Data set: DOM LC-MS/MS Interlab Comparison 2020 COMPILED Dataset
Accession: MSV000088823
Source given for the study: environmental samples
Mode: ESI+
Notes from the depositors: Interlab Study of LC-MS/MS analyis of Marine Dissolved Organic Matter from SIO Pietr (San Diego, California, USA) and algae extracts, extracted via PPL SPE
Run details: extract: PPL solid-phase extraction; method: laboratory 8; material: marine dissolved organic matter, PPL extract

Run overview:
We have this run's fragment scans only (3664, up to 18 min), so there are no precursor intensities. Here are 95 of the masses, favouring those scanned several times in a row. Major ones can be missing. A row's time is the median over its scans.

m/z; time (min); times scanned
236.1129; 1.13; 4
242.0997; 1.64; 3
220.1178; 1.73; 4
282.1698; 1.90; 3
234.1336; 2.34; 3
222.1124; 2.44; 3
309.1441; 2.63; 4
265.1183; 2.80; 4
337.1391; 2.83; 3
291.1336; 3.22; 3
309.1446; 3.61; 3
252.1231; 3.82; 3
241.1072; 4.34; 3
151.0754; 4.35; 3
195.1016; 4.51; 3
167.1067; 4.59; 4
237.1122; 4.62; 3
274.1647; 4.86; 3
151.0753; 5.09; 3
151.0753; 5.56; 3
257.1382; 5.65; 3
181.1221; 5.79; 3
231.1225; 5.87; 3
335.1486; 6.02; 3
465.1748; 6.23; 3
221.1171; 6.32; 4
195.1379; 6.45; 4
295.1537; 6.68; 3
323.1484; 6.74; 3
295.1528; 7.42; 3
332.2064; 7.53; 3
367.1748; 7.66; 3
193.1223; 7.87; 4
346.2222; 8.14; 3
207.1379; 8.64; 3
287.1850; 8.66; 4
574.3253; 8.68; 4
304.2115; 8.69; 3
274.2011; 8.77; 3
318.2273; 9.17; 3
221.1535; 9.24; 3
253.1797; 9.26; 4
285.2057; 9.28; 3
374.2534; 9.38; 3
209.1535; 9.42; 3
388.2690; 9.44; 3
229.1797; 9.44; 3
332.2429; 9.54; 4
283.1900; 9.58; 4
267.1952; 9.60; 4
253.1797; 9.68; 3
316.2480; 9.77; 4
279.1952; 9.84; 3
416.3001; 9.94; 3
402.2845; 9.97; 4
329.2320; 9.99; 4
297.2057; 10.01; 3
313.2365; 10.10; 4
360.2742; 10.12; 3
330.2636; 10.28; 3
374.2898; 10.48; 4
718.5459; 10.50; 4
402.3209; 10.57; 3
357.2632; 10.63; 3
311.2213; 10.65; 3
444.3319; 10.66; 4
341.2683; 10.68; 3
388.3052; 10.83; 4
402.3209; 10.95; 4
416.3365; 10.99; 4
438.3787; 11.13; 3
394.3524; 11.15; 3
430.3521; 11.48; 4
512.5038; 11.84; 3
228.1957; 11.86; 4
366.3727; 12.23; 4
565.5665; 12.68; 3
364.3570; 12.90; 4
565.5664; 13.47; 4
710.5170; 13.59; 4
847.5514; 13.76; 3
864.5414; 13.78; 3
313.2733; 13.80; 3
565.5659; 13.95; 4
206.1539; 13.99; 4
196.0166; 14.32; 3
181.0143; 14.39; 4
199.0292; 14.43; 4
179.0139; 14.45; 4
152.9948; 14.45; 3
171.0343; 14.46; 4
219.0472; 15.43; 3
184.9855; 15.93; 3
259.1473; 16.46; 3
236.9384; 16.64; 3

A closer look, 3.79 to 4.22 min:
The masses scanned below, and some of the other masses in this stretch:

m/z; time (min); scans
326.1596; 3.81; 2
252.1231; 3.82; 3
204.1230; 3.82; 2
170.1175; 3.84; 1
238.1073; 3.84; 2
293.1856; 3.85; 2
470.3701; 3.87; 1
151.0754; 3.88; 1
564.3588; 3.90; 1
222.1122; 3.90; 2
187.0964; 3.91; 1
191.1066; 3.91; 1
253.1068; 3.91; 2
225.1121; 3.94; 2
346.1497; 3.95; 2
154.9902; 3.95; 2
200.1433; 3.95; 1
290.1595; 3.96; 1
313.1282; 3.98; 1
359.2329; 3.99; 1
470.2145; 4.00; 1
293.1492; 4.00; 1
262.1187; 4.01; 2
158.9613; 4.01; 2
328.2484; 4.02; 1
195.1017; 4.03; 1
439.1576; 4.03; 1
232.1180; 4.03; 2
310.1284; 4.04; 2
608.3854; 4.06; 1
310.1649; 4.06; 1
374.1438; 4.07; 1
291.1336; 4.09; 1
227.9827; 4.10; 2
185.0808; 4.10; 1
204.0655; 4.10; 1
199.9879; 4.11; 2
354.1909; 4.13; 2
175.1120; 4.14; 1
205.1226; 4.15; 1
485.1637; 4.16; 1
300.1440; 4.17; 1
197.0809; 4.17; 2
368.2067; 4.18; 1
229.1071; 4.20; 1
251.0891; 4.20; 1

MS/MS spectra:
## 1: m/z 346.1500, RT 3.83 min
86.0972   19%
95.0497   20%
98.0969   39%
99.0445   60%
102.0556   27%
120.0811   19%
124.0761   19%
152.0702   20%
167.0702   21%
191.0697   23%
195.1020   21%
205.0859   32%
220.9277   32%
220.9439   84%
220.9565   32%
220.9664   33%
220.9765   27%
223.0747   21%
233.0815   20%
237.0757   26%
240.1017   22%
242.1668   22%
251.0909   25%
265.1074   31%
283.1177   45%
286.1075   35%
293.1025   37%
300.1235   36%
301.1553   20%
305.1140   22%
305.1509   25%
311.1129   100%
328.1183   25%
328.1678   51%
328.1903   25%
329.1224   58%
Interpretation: Best ion formula, uncertain: C15H24NO8+. This ion alone may not settle the call.

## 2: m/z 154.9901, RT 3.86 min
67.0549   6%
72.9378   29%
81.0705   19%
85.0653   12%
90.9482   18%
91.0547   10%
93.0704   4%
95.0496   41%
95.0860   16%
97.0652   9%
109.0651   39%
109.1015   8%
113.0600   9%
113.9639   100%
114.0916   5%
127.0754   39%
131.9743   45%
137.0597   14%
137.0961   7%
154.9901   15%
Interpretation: Reads as iron adduct ion (FeC4H7N2O+).

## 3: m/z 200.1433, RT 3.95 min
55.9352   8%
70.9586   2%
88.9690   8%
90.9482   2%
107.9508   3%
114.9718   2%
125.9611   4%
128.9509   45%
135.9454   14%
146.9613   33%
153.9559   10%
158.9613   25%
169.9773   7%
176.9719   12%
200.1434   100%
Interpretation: Reads as inorganic or metal-containing ion.

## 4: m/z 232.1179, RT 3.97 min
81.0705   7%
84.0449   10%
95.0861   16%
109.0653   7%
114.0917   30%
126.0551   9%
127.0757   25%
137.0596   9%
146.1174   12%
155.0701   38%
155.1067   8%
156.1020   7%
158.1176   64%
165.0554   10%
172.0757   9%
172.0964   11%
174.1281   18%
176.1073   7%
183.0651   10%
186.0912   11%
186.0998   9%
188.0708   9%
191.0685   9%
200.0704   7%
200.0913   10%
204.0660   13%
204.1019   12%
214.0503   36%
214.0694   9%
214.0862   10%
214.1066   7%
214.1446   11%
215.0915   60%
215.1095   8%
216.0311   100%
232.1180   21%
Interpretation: Best ion formula, uncertain: C10H18NO5+.
Fragment ions: 232.1180: C10H18NO5+ (precursor); 215.0915: C10H15O5+ loss of NH3; 200.0913: C9H14NO4+ loss of CH4O; 183.0651: C9H11O4+; 172.0964: C8H14NO3+ loss of C2H4O2; 165.0554: C9H9O3+; 158.1176: C8H16NO2+ loss of C2H2O3; 156.1020: C8H14NO2+ loss of C2H4O3; 155.1067: C9H15O2+ loss of CH3NO3; 155.0701: C8H11O3+ loss of C2H7NO2; 146.1174: C7H16NO2+ loss of C3H2O3; 137.0596: C8H9O2+; 127.0757: C7H11O2+; 126.0551: C6H8NO2+; 114.0917: C6H12NO+; 109.0653: C7H9O+; 95.0861: C7H11+; 84.0449: C4H6NO+; 81.0705: C6H9+

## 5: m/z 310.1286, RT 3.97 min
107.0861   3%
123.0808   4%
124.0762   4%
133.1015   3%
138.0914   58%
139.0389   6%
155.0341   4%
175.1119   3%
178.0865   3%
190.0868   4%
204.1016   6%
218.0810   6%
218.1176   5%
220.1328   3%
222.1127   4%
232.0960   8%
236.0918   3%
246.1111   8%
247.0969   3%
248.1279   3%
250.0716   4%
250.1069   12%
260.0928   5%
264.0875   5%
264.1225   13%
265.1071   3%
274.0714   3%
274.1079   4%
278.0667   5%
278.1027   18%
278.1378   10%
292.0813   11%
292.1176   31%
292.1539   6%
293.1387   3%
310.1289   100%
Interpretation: The ion is C15H20NO6+.

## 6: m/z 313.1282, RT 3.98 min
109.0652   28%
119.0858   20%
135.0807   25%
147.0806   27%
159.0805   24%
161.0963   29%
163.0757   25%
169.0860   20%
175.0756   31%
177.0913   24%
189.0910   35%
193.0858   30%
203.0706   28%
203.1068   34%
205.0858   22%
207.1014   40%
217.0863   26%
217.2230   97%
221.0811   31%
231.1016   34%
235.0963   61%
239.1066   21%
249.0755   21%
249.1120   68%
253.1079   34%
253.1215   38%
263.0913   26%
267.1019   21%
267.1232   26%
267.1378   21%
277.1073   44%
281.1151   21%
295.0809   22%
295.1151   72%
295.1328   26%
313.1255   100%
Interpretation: Mass differences fit 2 H2O to 277.1073, CH2O2 to 267.1232, C2H4O2 to 253.1079, CH2O2 + H2O to 249.1120. Fragments with one fitting formula: 135.0807 C9H11O+, 119.0858 C9H11+, 109.0652 C7H9O+.

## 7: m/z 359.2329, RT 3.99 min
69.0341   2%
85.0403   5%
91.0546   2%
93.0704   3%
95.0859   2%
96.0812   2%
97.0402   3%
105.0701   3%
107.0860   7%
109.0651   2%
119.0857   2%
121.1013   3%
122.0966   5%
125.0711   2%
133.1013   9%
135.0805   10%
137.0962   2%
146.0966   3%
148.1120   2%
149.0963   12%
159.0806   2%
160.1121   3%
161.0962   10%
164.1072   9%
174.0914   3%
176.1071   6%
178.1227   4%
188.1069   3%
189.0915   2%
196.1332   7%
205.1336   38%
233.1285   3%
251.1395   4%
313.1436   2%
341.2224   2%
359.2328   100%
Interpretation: The ion is C21H31N2O3+.
Fragment ions: 359.2328: C21H31N2O3+ (precursor); 341.2224: C21H29N2O2+ loss of H2O; 251.1395: C13H19N2O3+; 233.1285: C13H17N2O2+; 205.1336: C12H17N2O+; 196.1332: C11H18NO2+; 189.0915: C12H13O2+; 188.1069: C12H14NO+; 178.1227: C11H16NO+; 176.1071: C11H14NO+; 174.0914: C11H12NO+; 164.1072: C10H14NO+; 161.0962: C11H13O+; 160.1121: C11H14N+; 159.0806: C11H11O+; 149.0963: C10H13O+; 148.1120: C10H14N+; 146.0966: C10H12N+; 137.0962: C9H13O+; 135.0805: C9H11O+; 133.1013: C10H13+; 125.0711: C6H9N2O+; 122.0966: C8H12N+; 121.1013: C9H13+; 119.0857: C9H11+; 109.0651: C7H9O+; 107.0860: C8H11+; 105.0701: C8H9+; 97.0402: C4H5N2O+; 96.0812: C6H10N+; 95.0859: C7H11+; 93.0704: C7H9+; 91.0546: C7H7+; 85.0403: C3H5N2O+; 69.0341: C4H5O+

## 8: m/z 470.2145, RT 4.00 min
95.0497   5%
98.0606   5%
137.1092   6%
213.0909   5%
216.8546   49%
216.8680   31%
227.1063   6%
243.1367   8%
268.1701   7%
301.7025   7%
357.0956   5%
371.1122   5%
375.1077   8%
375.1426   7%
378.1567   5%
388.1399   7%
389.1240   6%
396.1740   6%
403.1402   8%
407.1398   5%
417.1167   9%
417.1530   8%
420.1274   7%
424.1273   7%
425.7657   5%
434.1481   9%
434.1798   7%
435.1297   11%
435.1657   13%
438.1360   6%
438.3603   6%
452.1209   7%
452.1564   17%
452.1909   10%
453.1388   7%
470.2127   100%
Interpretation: Fragments with one fitting formula: 98.0606 C5H8NO+, 95.0497 C6H7O+.

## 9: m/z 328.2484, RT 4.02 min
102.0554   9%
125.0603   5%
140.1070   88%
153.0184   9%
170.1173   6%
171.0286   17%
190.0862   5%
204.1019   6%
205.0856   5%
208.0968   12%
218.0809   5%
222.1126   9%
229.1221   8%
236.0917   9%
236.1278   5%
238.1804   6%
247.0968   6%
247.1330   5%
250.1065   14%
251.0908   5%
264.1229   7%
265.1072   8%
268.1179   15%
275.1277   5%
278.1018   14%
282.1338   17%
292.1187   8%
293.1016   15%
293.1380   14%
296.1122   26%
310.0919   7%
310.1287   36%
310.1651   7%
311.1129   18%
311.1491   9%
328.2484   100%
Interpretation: Fragments with one fitting formula: 140.1070 C8H14NO+, 125.0603 C7H9O2+, 102.0554 C4H8NO2+.

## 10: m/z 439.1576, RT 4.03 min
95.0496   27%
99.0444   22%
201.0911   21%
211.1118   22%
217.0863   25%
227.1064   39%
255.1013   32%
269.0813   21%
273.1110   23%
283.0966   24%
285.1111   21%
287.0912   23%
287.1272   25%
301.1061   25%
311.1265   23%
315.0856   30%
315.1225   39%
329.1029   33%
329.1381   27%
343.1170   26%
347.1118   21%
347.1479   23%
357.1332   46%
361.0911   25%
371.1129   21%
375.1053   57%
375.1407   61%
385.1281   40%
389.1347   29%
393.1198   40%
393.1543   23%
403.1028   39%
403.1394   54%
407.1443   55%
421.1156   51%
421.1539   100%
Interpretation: Best ion formula, uncertain: C19H28NaO10+.

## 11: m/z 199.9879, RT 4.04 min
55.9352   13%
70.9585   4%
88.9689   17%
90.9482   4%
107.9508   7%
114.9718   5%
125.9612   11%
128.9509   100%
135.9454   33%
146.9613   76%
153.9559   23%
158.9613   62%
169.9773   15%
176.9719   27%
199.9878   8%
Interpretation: Reads as inorganic or metal-containing ion.

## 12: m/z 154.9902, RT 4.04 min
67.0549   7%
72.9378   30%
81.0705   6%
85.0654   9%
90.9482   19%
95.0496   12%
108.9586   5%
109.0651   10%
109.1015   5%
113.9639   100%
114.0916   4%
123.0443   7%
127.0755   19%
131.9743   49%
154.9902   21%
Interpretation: Reads as inorganic or metal-containing ion.

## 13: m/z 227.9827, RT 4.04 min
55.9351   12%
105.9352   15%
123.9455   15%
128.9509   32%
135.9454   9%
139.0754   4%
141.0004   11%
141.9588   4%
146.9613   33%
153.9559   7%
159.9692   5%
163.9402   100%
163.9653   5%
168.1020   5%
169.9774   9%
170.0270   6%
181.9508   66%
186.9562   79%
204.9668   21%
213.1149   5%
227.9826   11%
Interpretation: Reads as inorganic or metal-containing ion.

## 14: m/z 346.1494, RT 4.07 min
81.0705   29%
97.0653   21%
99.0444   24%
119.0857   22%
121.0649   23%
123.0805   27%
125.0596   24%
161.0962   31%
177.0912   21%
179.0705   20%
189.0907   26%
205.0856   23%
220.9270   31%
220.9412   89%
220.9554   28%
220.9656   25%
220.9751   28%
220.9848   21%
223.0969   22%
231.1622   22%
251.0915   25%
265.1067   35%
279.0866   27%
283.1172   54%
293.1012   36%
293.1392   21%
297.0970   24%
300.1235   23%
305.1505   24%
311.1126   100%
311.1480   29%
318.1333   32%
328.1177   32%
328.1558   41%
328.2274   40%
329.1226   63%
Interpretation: Likely formula C15H20O8 ([M+NH4]+, ion C15H24NO8+).
Fragment ions: 311.1126: C15H19O7+ loss of H2O + NH3; 297.0970: C14H17O7+; 283.1172: C14H19O6+ loss of CH5NO2; 279.0866: C14H15O6+; 265.1067: C14H17O5+; 251.0915: C13H15O5+; 223.0969: C12H15O4+; 205.0856: C12H13O3+; 189.0907: C12H13O2+; 179.0705: C10H11O3+; 177.0912: C11H13O2+; 161.0962: C11H13O+; 125.0596: C7H9O2+; 123.0805: C8H11O+; 121.0649: C8H9O+; 119.0857: C9H11+; 99.0444: C5H7O2+; 97.0653: C6H9O+; 81.0705: C6H9+

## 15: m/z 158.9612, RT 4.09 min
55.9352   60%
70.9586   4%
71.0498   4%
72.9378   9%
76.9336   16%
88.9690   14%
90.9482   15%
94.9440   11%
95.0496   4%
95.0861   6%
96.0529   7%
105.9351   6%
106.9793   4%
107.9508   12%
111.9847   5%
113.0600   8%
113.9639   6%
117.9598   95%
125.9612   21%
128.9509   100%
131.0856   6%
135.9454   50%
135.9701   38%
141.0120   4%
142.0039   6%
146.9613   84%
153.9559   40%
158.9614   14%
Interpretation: Reads as inorganic or metal-containing ion.

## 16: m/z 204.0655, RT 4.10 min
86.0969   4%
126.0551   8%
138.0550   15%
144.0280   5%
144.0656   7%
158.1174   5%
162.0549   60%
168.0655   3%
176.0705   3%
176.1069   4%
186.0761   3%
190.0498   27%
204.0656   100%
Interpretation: Likely formula C11H9NO3 ([M+H]+, ion C11H10NO3+).
Fragment ions: 204.0656: C11H10NO3+ (precursor); 190.0498: C10H8NO3+ loss of CH2; 176.0705: C10H10NO2+ loss of CO; 162.0549: C9H8NO2+ loss of C2H2O; 138.0550: C7H8NO2+ loss of C4H2O

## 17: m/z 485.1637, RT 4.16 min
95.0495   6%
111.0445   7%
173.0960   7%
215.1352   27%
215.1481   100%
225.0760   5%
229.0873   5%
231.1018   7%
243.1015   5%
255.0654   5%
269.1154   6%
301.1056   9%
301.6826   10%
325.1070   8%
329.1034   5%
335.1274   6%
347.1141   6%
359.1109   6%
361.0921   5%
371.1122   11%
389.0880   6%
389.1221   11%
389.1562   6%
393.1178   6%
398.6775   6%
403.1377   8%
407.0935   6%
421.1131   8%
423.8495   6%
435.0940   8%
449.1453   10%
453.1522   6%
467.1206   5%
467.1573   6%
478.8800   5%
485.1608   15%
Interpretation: Fragments with one fitting formula: 111.0445 C6H7O2+, 95.0495 C6H7O+.

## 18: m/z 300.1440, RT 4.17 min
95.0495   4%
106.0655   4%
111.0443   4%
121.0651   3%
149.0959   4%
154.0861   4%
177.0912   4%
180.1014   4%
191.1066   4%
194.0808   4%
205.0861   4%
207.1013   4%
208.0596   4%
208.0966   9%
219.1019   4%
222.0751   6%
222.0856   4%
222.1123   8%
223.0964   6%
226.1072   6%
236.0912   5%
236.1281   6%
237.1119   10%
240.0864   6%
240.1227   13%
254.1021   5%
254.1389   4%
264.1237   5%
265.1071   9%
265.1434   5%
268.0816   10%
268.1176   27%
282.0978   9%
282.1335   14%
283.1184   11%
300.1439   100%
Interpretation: The ion is C14H22NO6+.
Fragment ions: 300.1439: C14H22NO6+ (precursor); 283.1184: C14H19O6+ loss of NH3; 282.1335: C14H20NO5+ loss of H2O; 268.1176: C13H18NO5+ loss of CH4O; 265.1071: C14H17O5+ loss of H2O + NH3; 264.1237: C14H18NO4+ loss of 2 H2O; 254.1389: C13H20NO4+ loss of CH2O2; 254.1021: C12H16NO5+ loss of C2H6O; 240.1227: C12H18NO4+ loss of C2H4O2; 240.0864: C11H14NO5+ loss of C3H8O; 237.1119: C13H17O4+ loss of CH5NO2; 236.1281: C13H18NO3+ loss of CH2O2 + H2O; 226.1072: C11H16NO4+ loss of C3H6O2; 223.0964: C12H15O4+ loss of C2H7NO2; 222.1123: C12H16NO3+ loss of C2H6O3; 219.1019: C13H15O3+; 208.0966: C11H14NO3+ loss of C3H8O3; 207.1013: C12H15O3+ loss of C2H7NO3; 205.0861: C12H13O3+; 194.0808: C10H12NO3+; 191.1066: C12H15O2+; 180.1014: C10H14NO2+; 177.0912: C11H13O2+; 154.0861: C8H12NO2+; 149.0959: C10H13O+; 121.0651: C8H9O+; 111.0443: C6H7O2+; 106.0655: C7H8N+; 95.0495: C6H7O+

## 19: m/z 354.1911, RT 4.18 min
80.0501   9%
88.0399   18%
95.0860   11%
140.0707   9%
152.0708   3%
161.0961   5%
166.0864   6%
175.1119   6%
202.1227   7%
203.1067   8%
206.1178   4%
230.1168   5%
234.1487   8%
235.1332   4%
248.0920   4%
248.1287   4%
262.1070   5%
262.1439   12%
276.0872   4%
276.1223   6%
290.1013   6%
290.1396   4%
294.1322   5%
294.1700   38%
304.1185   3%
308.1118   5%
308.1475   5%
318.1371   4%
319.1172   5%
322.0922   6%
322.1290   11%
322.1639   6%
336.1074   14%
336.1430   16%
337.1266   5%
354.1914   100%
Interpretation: Best ion formula, uncertain: C18H28NO6+.
Fragment ions: 354.1914: C18H28NO6+ (precursor); 294.1700: C16H24NO4+ loss of C2H4O2; 290.1396: C16H20NO4+; 262.1439: C15H20NO3+ loss of C3H8O3; 248.1287: C14H18NO3+; 235.1332: C14H19O3+; 234.1487: C14H20NO2+; 206.1178: C12H16NO2+; 203.1067: C13H15O2+; 202.1227: C13H16NO+; 175.1119: C12H15O+; 166.0864: C9H12NO2+; 161.0961: C11H13O+; 152.0708: C8H10NO2+; 140.0707: C7H10NO2+; 95.0860: C7H11+; 88.0399: C3H6NO2+; 80.0501: C5H6N+

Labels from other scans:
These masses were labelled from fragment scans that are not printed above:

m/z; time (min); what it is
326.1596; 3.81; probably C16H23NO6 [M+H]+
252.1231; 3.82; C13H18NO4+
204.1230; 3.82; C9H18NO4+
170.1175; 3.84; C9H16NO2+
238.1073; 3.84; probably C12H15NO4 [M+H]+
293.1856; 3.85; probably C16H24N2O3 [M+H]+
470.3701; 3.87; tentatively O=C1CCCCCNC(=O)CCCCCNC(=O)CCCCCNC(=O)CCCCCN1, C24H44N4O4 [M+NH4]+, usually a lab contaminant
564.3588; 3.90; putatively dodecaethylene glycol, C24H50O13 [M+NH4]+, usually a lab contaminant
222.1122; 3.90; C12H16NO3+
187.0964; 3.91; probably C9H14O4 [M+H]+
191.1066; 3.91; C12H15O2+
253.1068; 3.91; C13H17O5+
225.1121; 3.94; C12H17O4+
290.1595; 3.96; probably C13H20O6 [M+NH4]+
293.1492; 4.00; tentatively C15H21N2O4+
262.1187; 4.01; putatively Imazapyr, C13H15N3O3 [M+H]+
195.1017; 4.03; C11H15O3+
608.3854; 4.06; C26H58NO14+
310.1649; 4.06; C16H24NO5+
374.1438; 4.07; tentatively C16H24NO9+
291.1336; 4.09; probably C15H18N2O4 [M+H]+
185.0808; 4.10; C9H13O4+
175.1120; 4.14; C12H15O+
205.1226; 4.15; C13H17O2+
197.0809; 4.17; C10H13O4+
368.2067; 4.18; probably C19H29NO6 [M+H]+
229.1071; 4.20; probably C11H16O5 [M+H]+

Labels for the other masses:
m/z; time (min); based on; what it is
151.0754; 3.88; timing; probably [M+H-2H2O]+ of the molecule that gives 187.0964 (C9H14O4)
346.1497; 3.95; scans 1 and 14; probably C15H20O8 [M+NH4]+
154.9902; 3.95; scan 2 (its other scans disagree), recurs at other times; probably an iron adduct ion (perhaps background, or a peak's tail)
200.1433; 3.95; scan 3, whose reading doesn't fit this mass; no label
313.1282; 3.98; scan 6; no label
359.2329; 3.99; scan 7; C21H31N2O3+
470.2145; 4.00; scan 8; no label
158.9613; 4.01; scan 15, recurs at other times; probably an inorganic or metal-containing ion (perhaps background, or a peak's tail)
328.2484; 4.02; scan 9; no label
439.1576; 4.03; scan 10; tentatively C19H28NaO10+
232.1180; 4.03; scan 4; tentatively C10H18NO5+
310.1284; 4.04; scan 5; probably C15H20NO6+
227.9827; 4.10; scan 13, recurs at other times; probably an inorganic or metal-containing ion (perhaps background, or a peak's tail)
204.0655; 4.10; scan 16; probably C11H9NO3 [M+H]+
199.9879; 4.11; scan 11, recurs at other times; probably an inorganic or metal-containing ion (perhaps background, or a peak's tail)
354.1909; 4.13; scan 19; tentatively C18H28NO6+
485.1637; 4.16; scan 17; no label
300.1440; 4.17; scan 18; C14H22NO6+
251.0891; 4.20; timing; probably [M+Na]+ of the molecule that gives 229.1071 (C11H16O5)

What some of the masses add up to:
- At 3.91 min, 2 masses probably come from one molecule, C9H14O4: 187.0964 [M+H]+ and 151.0754 [M+H-2H2O]+.
- At 4.20 min, 2 masses probably come from one molecule, C11H16O5: 229.1071 [M+H]+ and 251.0891 [M+Na]+.